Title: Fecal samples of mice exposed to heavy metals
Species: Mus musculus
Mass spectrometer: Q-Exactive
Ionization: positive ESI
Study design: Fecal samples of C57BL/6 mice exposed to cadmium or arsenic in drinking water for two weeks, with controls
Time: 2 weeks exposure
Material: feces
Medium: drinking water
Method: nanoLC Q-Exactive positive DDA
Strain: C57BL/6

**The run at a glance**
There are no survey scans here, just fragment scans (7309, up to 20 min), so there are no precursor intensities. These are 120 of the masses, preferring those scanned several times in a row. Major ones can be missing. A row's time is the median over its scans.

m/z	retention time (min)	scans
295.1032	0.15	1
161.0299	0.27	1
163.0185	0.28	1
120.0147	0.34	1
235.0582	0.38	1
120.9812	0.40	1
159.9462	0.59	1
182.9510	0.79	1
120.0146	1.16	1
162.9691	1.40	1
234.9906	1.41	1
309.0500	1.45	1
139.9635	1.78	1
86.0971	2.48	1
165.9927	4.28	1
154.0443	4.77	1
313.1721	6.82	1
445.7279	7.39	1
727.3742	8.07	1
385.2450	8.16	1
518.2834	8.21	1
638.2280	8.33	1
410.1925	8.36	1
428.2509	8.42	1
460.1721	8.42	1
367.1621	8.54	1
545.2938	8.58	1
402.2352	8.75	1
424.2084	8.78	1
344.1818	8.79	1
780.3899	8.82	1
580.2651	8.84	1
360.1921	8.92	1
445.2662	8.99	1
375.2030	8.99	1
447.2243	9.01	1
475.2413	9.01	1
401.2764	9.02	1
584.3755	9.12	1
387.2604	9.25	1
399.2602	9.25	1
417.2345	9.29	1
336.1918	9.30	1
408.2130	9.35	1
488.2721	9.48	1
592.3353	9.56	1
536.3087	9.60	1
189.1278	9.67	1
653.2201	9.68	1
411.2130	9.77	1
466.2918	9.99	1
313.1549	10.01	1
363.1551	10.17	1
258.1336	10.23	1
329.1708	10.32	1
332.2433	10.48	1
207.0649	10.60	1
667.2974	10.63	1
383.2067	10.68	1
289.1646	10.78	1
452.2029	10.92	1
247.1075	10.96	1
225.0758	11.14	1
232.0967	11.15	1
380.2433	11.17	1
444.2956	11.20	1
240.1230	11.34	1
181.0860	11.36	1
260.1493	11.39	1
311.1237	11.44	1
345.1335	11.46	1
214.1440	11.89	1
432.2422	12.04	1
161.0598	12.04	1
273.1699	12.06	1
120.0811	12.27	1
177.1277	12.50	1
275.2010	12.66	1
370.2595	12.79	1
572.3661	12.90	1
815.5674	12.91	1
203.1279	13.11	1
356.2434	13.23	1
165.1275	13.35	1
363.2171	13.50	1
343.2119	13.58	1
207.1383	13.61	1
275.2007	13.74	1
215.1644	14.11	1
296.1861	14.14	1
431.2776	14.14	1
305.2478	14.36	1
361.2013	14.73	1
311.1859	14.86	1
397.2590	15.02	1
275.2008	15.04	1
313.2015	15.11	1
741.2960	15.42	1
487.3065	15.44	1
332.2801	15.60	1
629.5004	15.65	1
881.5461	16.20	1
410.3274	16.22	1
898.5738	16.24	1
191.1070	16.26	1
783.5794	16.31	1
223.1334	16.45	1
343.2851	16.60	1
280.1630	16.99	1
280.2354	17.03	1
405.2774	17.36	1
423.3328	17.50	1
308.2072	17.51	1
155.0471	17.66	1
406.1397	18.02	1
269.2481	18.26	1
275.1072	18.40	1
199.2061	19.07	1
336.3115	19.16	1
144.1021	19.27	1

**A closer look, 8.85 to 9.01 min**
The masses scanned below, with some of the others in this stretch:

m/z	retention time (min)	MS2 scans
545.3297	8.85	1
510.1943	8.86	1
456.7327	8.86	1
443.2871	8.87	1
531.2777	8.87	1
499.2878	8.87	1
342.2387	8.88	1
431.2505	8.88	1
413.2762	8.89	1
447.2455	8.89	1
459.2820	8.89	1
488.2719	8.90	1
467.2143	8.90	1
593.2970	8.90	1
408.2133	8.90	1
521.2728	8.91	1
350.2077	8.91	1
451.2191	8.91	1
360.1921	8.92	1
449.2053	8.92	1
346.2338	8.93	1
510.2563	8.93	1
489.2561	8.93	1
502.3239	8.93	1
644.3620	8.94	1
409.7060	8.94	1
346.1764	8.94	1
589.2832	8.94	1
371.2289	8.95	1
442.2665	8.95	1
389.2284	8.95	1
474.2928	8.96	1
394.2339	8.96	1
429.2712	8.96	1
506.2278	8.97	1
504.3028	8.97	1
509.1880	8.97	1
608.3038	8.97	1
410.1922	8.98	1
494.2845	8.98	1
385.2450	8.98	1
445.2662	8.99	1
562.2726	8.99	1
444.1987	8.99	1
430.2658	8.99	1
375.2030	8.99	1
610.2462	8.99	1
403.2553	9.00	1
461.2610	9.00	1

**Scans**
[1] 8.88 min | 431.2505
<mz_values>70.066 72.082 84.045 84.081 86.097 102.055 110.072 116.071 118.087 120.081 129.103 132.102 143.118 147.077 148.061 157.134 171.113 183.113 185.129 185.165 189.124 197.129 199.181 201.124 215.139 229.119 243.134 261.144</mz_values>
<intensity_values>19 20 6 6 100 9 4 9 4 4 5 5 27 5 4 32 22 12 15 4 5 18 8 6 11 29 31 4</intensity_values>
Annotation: C19H35N4O7+; most likely C19H34N4O7 as [M+H]+. No structure assigned. Confidence 0.91.
Annotated peaks: 70.066 C4H8N+; 72.082 C4H10N+; 84.045 C4H6NO+; 84.081 C5H10N+; 86.097 C5H12N+; 102.055 C4H8NO2+; 110.072 C5H8N3+; 116.071 C5H10NO2+; 118.087 C5H12NO2+; 120.081 C8H10N+; 129.103 C6H13N2O+; 132.102 C6H14NO2+; 143.118 C7H15N2O+; 147.077 C5H11N2O3+; 157.134 C8H17N2O+; 171.113 C8H15N2O2+; 183.113 C9H15N2O2+; 185.129 C9H17N2O2+; 189.124 C8H17N2O3+; 197.129 C10H17N2O2+; 199.181 C11H23N2O+; 201.124 C9H17N2O3+; 215.139 C10H19N2O3+; 229.119 C10H17N2O4+; 243.134 C11H19N2O4+

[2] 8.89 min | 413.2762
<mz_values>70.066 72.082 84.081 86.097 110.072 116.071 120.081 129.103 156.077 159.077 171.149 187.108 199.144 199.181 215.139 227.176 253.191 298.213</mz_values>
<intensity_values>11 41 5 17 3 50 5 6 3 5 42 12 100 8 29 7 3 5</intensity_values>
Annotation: C20H37N4O5+; most likely C20H36N4O5 as [M+H]+. No structure assigned. Confidence 0.98.
Annotated peaks: 70.066 C4H8N+; 72.082 C4H10N+; 84.081 C5H10N+; 86.097 C5H12N+; 116.071 C5H10NO2+; 120.081 C8H10N+; 129.103 C6H13N2O+; 159.077 C6H11N2O3+; 171.149 C9H19N2O+; 187.108 C8H15N2O3+; 199.144 C10H19N2O2+; 199.181 C11H23N2O+; 215.139 C10H19N2O3+; 227.176 C12H23N2O2+; 298.213 C15H28N3O3+

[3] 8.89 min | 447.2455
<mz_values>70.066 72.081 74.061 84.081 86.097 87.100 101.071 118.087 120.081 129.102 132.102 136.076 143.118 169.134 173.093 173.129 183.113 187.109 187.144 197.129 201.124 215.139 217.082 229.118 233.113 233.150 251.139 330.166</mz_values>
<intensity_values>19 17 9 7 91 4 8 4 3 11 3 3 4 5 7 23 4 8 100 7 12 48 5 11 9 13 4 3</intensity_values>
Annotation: C19H35N4O8+; most likely C19H34N4O8 as [M+H]+. No structure assigned. Confidence 0.99.
Annotated peaks: 70.066 C4H8N+; 72.081 C4H10N+; 74.061 C3H8NO+; 84.081 C5H10N+; 86.097 C5H12N+; 101.071 C4H9N2O+; 118.087 C5H12NO2+; 129.102 C6H13N2O+; 169.134 C9H17N2O+; 173.093 C7H13N2O3+; 173.129 C8H17N2O2+; 183.113 C9H15N2O2+; 187.109 C8H15N2O3+; 187.144 C9H19N2O2+; 197.129 C10H17N2O2+; 201.124 C9H17N2O3+; 215.139 C10H19N2O3+; 217.082 C8H13N2O5+; 229.118 C10H17N2O4+; 233.113 C9H17N2O5+; 233.150 C10H21N2O4+

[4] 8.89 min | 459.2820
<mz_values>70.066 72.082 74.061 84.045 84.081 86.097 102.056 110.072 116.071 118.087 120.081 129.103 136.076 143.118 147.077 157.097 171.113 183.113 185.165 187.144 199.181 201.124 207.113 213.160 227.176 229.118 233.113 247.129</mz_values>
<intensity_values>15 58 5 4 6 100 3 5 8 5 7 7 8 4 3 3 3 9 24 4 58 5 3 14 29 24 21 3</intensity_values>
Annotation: Ion formula C21H39N4O7+; adduct and structure open. Confidence 1.00.
Annotated peaks: 70.066 C4H8N+; 72.082 C4H10N+; 74.061 C3H8NO+; 84.081 C5H10N+; 86.097 C5H12N+; 110.072 C5H8N3+; 116.071 C5H10NO2+; 118.087 C5H12NO2+; 120.081 C8H10N+; 129.103 C6H13N2O+; 136.076 C8H10NO+; 183.113 C9H15N2O2+; 185.165 C10H21N2O+; 199.181 C11H23N2O+; 201.124 C9H17N2O3+; 213.160 C11H21N2O2+; 227.176 C12H23N2O2+; 229.118 C10H17N2O4+; 233.113 C9H17N2O5+

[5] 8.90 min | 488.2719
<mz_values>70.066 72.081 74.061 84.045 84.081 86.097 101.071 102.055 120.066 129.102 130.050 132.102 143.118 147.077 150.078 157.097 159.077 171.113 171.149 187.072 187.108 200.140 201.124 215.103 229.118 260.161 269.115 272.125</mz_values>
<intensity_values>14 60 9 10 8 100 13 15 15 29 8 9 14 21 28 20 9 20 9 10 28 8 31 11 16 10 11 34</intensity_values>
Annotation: C21H38N5O8+; most likely C21H37N5O8 as [M+H]+. No structure assigned. Confidence 0.91.
Annotated peaks: 70.066 C4H8N+; 72.081 C4H10N+; 74.061 C3H8NO+; 84.045 C4H6NO+; 84.081 C5H10N+; 86.097 C5H12N+; 101.071 C4H9N2O+; 102.055 C4H8NO2+; 120.066 C4H10NO3+; 129.102 C6H13N2O+; 130.050 C5H8NO3+; 132.102 C6H14NO2+; 143.118 C7H15N2O+; 147.077 C5H11N2O3+; 157.097 C7H13N2O2+; 159.077 C6H11N2O3+; 171.113 C8H15N2O2+; 171.149 C9H19N2O+; 187.072 C7H11N2O4+; 187.108 C8H15N2O3+; 200.140 C9H18N3O2+; 201.124 C9H17N2O3+; 215.103 C9H15N2O4+; 229.118 C8H15N5O3+•; 260.161 C11H22N3O4+; 269.115 C12H17N2O5+; 272.125 C11H18N3O5+

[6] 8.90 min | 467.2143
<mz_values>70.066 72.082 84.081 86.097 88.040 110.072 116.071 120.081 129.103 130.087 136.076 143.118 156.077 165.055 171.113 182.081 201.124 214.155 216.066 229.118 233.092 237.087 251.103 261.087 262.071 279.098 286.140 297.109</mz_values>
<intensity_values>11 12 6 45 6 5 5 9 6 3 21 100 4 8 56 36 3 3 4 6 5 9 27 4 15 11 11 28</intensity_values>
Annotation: C21H31N4O8+; most likely C21H30N4O8 as [M+H]+. No structure assigned. Confidence 0.96. Likely class: Polypeptides.
Annotated peaks: 70.066 C4H8N+; 72.082 C4H10N+; 84.081 C5H10N+; 86.097 C5H12N+; 88.040 C3H6NO2+; 110.072 C5H8N3+; 116.071 C5H10NO2+; 120.081 C8H10N+; 129.103 C6H13N2O+; 136.076 C8H10NO+; 143.118 C7H15N2O+; 165.055 C9H9O3+; 171.113 C8H15N2O2+; 182.081 C9H12NO3+; 216.066 C12H10NO3+; 229.118 C10H17N2O4+; 233.092 C12H13N2O3+; 237.087 C11H13N2O4+; 251.103 C12H15N2O4+; 262.071 C13H12NO5+; 279.098 C13H15N2O5+; 286.140 C12H20N3O5+; 297.109 C13H17N2O6+

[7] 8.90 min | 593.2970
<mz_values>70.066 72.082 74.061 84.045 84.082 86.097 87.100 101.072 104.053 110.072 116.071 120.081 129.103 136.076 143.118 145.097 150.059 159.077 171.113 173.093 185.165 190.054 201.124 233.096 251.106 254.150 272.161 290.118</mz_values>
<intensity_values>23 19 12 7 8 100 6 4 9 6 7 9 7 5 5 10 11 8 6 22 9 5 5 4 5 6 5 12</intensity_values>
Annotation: Low-mass fragments fit 173.093 C7H13N2O3+, 159.077 C6H11N2O3+, 145.097 C6H13N2O2+, 120.081 C8H10N+, 116.071 C5H10NO2+, 110.072 C5H8N3+, 86.097 C5H12N+, 84.082 C5H10N+, 84.045 C4H6NO+, 74.061 C3H8NO+, 72.082 C4H10N+, 70.066 C4H8N+.

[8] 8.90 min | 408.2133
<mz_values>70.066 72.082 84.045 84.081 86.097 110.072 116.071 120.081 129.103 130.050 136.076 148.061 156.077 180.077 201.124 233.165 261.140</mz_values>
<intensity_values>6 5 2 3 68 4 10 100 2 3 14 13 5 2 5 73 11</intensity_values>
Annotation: C20H30N3O6+; most likely C20H29N3O6 as [M+H]+. No structure assigned. Confidence 0.98. Likely class: Polypeptides.
Ranked candidates for C20H29N3O6 [M+H]+: 0.17 Ile-Phe-Glu, CCC(C)C(N)C(=O)NC(Cc1ccccc1)C(=O)NC(CCC(=O)O)C(=O)O; 0.12 Leu-Phe-Glu, CC(C)CC(N)C(=O)NC(Cc1ccccc1)C(=O)NC(CCC(=O)O)C(=O)O; 0.71 none of these
Annotated peaks: 70.066 C4H8N+; 72.082 C4H10N+; 86.097 C5H12N+; 116.071 C5H10NO2+; 120.081 C8H10N+; 136.076 C8H10NO+; 148.061 C5H10NO4+; 156.077 C6H10N3O2+; 201.124 C9H17N2O3+; 233.165 C14H21N2O+; 261.140 C18H17N2+

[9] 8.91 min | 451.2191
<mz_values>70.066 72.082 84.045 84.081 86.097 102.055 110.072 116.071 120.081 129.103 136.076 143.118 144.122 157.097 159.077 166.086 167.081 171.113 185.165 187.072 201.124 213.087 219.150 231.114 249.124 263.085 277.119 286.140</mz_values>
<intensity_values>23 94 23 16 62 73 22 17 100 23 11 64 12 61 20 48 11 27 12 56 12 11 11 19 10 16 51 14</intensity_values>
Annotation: C21H31N4O7+; most likely C21H30N4O7 as [M+H]+. No structure assigned. Confidence 0.98. Likely class: Polypeptides.
Ranked candidates for C21H30N4O7 [M+H]+: 0.10 CC(C)C(N)C(=O)NCC(=O)NC(CCC(=O)O)C(=O)NC(Cc1ccccc1)C(=O)O (in silico); 0.90 none of these
Annotated peaks: 70.066 C4H8N+; 72.082 C4H10N+; 84.045 C4H6NO+; 84.081 C5H10N+; 86.097 C5H12N+; 102.055 C4H8NO2+; 110.072 C5H8N3+; 116.071 C5H10NO2+; 120.081 C8H10N+; 129.103 C6H13N2O+; 136.076 C8H10NO+; 143.118 C7H15N2O+; 157.097 C7H13N2O2+; 159.077 C6H11N2O3+; 166.086 C9H12NO2+; 167.081 C8H11N2O2+; 171.113 C8H15N2O2+; 185.165 C10H21N2O+; 187.072 C7H11N2O4+; 201.124 C9H17N2O3+; 213.087 C9H13N2O4+; 219.150 C13H19N2O+; 231.114 C13H15N2O2+; 249.124 C13H17N2O3+; 277.119 C14H17N2O4+; 286.140 C12H20N3O5+

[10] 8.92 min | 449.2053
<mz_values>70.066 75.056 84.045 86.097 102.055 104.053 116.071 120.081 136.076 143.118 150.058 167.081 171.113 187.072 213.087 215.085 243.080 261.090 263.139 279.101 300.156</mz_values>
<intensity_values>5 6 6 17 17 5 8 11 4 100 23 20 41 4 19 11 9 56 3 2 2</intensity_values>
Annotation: Comes out with scan 6, and together they fit one molecule, C21H30N4O8, as [M+H]+ there and [M+H-H2O]+ here. Going by this scan only: Best ion formula, uncertain: C18H33N4O7S+. Confidence 0.78.
Annotated peaks: 70.066 C4H8N+; 75.056 C2H7N2O+; 84.045 C4H6NO+; 86.097 C5H12N+; 102.055 C4H8NO2+; 104.053 C4H10NS+; 116.071 C5H10NO2+; 120.081 C8H10N+; 143.118 C7H15N2O+; 150.058 C5H12NO2S+; 167.081 C8H11N2O2+; 171.113 C8H15N2O2+; 213.087 C9H13N2O4+; 215.085 C9H15N2O2S+

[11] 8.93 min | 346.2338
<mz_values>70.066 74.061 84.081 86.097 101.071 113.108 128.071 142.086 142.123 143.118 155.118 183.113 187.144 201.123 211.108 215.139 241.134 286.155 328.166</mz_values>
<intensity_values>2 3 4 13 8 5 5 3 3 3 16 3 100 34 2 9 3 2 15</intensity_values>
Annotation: C16H32N3O5+; most likely C16H31N3O5 as [M+H]+. No structure assigned. Confidence 0.97.
Annotated peaks: 84.081 C5H10N+; 86.097 C5H12N+; 101.071 C4H9N2O+; 113.108 C6H13N2+; 128.071 C6H10NO2+; 155.118 C8H15N2O+; 187.144 C9H19N2O2+; 201.123 C9H17N2O3+; 215.139 C10H19N2O3+

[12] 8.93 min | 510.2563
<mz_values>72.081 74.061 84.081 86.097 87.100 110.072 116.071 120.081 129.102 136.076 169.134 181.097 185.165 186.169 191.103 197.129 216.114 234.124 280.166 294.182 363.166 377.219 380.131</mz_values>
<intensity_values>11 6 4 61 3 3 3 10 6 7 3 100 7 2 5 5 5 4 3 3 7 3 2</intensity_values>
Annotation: Best ion formula, uncertain: C21H37N5NaO8+. This ion alone may not settle the call. Confidence 0.56.
Annotated peaks: 72.081 C4H10N+; 74.061 C3H8NO+; 86.097 C5H12N+; 120.081 C8H10N+; 129.102 C6H13N2O+; 136.076 C8H10NO+; 181.097 C9H13N2O2+; 185.165 C10H21N2O+; 191.103 C7H15N2O4+; 197.129 C10H17N2O2+; 216.114 C12H14N3O+; 363.166 C15H24N4NaO5+

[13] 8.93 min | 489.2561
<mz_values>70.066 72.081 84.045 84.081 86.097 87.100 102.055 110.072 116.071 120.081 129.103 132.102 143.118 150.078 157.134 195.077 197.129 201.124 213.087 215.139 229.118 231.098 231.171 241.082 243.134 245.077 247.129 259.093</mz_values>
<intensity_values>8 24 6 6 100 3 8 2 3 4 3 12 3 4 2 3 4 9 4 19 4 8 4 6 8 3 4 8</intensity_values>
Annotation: Ion formula C21H37N4O9+; adduct and structure open. Confidence 1.00. Likely class: Polypeptides.
Annotated peaks: 70.066 C4H8N+; 72.081 C4H10N+; 84.045 C4H6NO+; 84.081 C5H10N+; 86.097 C5H12N+; 102.055 C4H8NO2+; 120.081 C8H10N+; 132.102 C6H14NO2+; 201.124 C9H17N2O3+; 215.139 C10H19N2O3+; 229.118 C10H17N2O4+; 231.098 C9H15N2O5+; 231.171 C11H23N2O3+; 241.082 C10H13N2O5+; 243.134 C11H19N2O4+; 247.129 C10H19N2O5+; 259.093 C10H15N2O6+

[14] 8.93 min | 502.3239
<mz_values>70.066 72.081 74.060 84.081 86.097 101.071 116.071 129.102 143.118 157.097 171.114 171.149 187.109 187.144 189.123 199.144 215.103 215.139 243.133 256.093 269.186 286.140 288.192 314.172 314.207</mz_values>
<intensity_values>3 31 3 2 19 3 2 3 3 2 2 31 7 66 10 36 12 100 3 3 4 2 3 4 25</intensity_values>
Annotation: C23H44N5O7+; most likely C23H43N5O7 as [M+H]+. No structure assigned. Confidence 0.91.
Annotated peaks: 72.081 C4H10N+; 86.097 C5H12N+; 171.149 C9H19N2O+; 187.109 C8H15N2O3+; 215.103 C9H15N2O4+

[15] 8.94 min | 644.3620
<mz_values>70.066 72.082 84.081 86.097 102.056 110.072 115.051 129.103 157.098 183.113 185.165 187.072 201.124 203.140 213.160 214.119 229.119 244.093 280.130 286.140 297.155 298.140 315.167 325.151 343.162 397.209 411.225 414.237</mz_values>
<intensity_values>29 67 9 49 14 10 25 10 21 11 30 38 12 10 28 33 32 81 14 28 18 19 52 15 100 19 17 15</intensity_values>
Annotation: C28H50N7O10+; most likely C28H49N7O10 as [M+H]+. No structure assigned. Confidence 0.96. Likely class: Carboxylic acids and derivatives.
Annotated peaks: 70.066 C4H8N+; 72.082 C4H10N+; 84.081 C5H10N+; 86.097 C5H12N+; 102.056 C4H8NO2+; 110.072 C5H8N3+; 115.051 C4H7N2O2+; 129.103 C6H13N2O+; 157.098 C7H13N2O2+; 183.113 C9H15N2O2+; 185.165 C10H21N2O+; 187.072 C7H11N2O4+; 201.124 C9H17N2O3+; 203.140 C9H19N2O3+; 213.160 C11H21N2O2+; 214.119 C9H16N3O3+; 229.119 C10H17N2O4+; 244.093 C9H14N3O5+; 280.130 C13H18N3O4+; 286.140 C12H20N3O5+; 297.155 C12H25O8+; 298.140 C13H20N3O5+

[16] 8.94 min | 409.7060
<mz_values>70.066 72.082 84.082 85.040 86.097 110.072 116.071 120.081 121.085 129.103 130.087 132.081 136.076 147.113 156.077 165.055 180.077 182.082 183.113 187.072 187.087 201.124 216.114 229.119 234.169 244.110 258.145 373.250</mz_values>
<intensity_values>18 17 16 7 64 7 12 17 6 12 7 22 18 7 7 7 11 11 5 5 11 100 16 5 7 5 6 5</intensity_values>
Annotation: Low-mass fragments fit 156.077 C6H10N3O2+, 147.113 C6H15N2O2+, 132.081 C9H10N+, 120.081 C8H10N+, 116.071 C5H10NO2+, 110.072 C5H8N3+, 86.097 C5H12N+, 85.040 C3H5N2O+, 84.082 C5H10N+, 72.082 C4H10N+, 70.066 C4H8N+.

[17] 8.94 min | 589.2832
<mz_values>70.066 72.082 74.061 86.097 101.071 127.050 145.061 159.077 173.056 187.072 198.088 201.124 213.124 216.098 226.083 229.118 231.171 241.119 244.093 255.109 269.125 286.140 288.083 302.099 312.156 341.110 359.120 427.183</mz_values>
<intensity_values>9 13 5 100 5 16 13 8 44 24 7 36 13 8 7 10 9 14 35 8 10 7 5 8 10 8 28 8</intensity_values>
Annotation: C24H41N6O11+; most likely C24H40N6O11 as [M+H]+. No structure assigned. Confidence 0.96. Likely class: Carboxylic acids and derivatives.
Annotated peaks: 70.066 C4H8N+; 72.082 C4H10N+; 74.061 C3H8NO+; 86.097 C5H12N+; 101.071 C4H9N2O+; 127.050 C5H7N2O2+; 145.061 C5H9N2O3+; 159.077 C6H11N2O3+; 173.056 C6H9N2O4+; 187.072 C7H11N2O4+; 198.088 C8H12N3O3+; 201.124 C9H17N2O3+; 213.124 C10H17N2O3+; 216.098 C8H14N3O4+; 226.083 C9H12N3O4+; 229.118 C10H17N2O4+; 231.171 C11H23N2O3+; 241.119 C11H17N2O4+; 244.093 C9H14N3O5+; 286.140 C12H20N3O5+; 312.156 C14H22N3O5+; 359.120 C13H19N4O8+

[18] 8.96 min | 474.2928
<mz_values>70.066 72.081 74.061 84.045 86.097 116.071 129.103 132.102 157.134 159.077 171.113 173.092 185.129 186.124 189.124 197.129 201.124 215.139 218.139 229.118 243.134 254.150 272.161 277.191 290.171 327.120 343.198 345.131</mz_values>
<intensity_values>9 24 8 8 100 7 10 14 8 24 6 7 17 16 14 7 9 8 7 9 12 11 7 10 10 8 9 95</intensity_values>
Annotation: C21H40N5O7+; most likely C21H39N5O7 as [M+H]+. No structure assigned. A better scan would help confirm this. Confidence 0.74.
Annotated peaks: 70.066 C4H8N+; 72.081 C4H10N+; 74.061 C3H8NO+; 84.045 C4H6NO+; 86.097 C5H12N+; 116.071 C5H10NO2+; 129.103 C6H13N2O+; 132.102 C6H14NO2+; 157.134 C8H17N2O+; 159.077 C6H11N2O3+; 171.113 C8H15N2O2+; 173.092 C7H13N2O3+; 185.129 C9H17N2O2+; 186.124 C8H16N3O2+; 189.124 C8H17N2O3+; 197.129 C10H17N2O2+; 201.124 C9H17N2O3+; 215.139 C10H19N2O3+; 218.139 C10H20NO4+; 243.134 C11H19N2O4+; 254.150 C12H20N3O3+; 272.161 C12H22N3O4+; 277.191 C16H25N2O2+; 290.171 C12H24N3O5+; 343.198 C15H27N4O5+

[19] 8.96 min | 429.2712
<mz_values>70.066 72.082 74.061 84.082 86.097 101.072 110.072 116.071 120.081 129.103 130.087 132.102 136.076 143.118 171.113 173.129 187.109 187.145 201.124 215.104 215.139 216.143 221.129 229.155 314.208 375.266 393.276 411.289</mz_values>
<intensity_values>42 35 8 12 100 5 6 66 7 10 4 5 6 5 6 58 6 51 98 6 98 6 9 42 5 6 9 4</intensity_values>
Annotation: Ion formula C20H37N4O6+; adduct and structure open. Confidence 1.00.
Annotated peaks: 70.066 C4H8N+; 72.082 C4H10N+; 74.061 C3H8NO+; 84.082 C5H10N+; 86.097 C5H12N+; 101.072 C4H9N2O+; 110.072 C5H8N3+; 116.071 C5H10NO2+; 120.081 C8H10N+; 129.103 C6H13N2O+; 132.102 C6H14NO2+; 136.076 C8H10NO+; 143.118 C7H15N2O+; 171.113 C8H15N2O2+; 173.129 C8H17N2O2+; 187.109 C8H15N2O3+; 187.145 C9H19N2O2+; 201.124 C9H17N2O3+; 215.104 C9H15N2O4+; 215.139 C10H19N2O3+; 221.129 C12H17N2O2+; 229.155 C11H21N2O3+; 314.208 C15H28N3O4+

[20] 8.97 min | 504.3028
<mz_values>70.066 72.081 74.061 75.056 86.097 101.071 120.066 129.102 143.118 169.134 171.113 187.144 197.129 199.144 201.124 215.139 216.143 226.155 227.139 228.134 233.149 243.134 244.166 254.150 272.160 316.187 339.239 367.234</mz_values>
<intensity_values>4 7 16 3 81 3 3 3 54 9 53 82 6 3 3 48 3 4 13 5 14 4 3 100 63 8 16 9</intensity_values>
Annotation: C22H42N5O8+; most likely C22H41N5O8 as [M+H]+. No structure assigned. Confidence 0.98.
Annotated peaks: 70.066 C4H8N+; 72.081 C4H10N+; 74.061 C3H8NO+; 86.097 C5H12N+; 143.118 C7H15N2O+; 169.134 C9H17N2O+; 171.113 C8H15N2O2+; 187.144 C9H19N2O2+; 197.129 C10H17N2O2+; 226.155 C11H20N3O2+; 228.134 C10H18N3O3+; 254.150 C12H20N3O3+; 272.160 C12H22N3O4+; 316.187 C14H26N3O5+

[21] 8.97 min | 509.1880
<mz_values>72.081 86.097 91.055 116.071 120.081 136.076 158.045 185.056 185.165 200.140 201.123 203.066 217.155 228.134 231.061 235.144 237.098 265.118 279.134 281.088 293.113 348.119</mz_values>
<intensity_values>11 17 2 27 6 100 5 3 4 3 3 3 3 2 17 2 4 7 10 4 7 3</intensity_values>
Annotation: C22H29N4O10+; most likely C22H28N4O10 as [M+H]+. No structure assigned. Confidence 0.95.
Ranked candidates for C22H28N4O10 [M+H]+: 0.22 NC(CC(=O)O)C(=O)NC(CC(=O)O)C(=O)NC(Cc1ccc(O)cc1)C(=O)N1CCCC1C(=O)O (in silico); 0.78 none of these
Annotated peaks: 72.081 C4H10N+; 86.097 C5H12N+; 116.071 C5H10NO2+; 120.081 C8H10N+; 136.076 C8H10NO+; 158.045 C6H8NO4+; 231.061 C8H11N2O6+; 265.118 C13H17N2O4+; 279.134 C14H19N2O4+; 293.113 C14H17N2O5+

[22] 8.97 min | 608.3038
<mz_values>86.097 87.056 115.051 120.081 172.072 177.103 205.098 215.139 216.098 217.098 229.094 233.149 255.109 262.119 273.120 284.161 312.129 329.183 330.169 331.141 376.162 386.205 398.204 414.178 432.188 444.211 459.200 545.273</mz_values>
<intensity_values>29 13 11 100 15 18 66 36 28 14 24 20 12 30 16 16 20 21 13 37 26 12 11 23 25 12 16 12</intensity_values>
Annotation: C27H42N7O9+; most likely C27H41N7O9 as [M+H]+. No structure assigned. Confidence 0.98. Likely class: Polypeptides.
Annotated peaks: 86.097 C5H12N+; 87.056 C3H7N2O+; 115.051 C4H7N2O2+; 120.081 C8H10N+; 172.072 C6H10N3O3+; 177.103 C10H13N2O+; 205.098 C11H13N2O2+; 215.139 C10H19N2O3+; 216.098 C8H14N3O4+; 217.098 C12H13N2O2+; 262.119 C13H16N3O3+; 284.161 C13H22N3O4+; 312.129 C7H18N7O7+; 386.205 C16H28N5O6+; 398.204 C17H28N5O6+; 432.188 C20H26N5O6+; 444.211 C18H30N5O8+; 459.200 C21H27N6O6+; 545.273 C26H37N6O7+ (CH5NO2 lost)

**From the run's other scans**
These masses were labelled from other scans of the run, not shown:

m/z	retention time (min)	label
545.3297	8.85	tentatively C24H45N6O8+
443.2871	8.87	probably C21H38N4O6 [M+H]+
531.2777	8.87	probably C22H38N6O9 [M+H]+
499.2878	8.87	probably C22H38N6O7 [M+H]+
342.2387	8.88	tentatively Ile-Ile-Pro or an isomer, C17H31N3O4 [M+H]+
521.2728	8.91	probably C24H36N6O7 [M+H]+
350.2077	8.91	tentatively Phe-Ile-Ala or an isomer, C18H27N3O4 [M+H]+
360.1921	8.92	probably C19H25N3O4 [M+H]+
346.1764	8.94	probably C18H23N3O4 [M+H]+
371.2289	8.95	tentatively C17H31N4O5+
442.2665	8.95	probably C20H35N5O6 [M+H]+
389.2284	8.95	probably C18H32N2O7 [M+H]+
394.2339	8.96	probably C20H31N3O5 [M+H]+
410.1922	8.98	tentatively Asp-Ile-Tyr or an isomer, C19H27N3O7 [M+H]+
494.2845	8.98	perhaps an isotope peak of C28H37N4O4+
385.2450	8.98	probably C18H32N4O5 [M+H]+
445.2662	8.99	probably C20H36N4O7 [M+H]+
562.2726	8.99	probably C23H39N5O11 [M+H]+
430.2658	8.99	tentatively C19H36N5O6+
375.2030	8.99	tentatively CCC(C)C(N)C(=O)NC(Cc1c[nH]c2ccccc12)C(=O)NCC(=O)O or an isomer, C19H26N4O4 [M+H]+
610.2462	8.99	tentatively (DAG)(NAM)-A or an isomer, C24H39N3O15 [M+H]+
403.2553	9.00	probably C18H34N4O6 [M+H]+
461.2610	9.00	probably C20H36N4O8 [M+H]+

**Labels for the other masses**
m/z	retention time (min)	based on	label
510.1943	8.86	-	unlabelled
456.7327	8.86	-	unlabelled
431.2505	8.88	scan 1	probably C19H34N4O7 [M+H]+
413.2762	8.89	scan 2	probably C20H36N4O5 [M+H]+
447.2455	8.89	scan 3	probably C19H34N4O8 [M+H]+
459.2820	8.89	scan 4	C21H39N4O7+
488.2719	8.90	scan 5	probably C21H37N5O8 [M+H]+
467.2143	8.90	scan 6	probably C21H30N4O8 [M+H]+
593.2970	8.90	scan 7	unlabelled
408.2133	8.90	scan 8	probably C20H29N3O6 [M+H]+
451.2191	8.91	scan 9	probably C21H30N4O7 [M+H]+
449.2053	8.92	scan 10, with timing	tentatively C18H33N4O7S+, though it may just be [M+H-H2O]+ of the molecule that gives 467.2143 (C21H30N4O8)
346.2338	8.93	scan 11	probably C16H31N3O5 [M+H]+
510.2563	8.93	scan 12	tentatively C21H37N5NaO8+
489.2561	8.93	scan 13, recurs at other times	C21H37N4O9+ (perhaps background, or a peak's tail)
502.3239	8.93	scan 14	probably C23H43N5O7 [M+H]+
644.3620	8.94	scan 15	probably C28H49N7O10 [M+H]+
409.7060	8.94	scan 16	unlabelled
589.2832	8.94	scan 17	probably C24H40N6O11 [M+H]+
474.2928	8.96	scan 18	probably C21H39N5O7 [M+H]+
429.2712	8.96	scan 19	C20H37N4O6+
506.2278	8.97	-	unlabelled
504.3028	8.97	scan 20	probably C22H41N5O8 [M+H]+
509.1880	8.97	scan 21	probably C22H28N4O10 [M+H]+
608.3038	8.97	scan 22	probably C27H41N7O9 [M+H]+
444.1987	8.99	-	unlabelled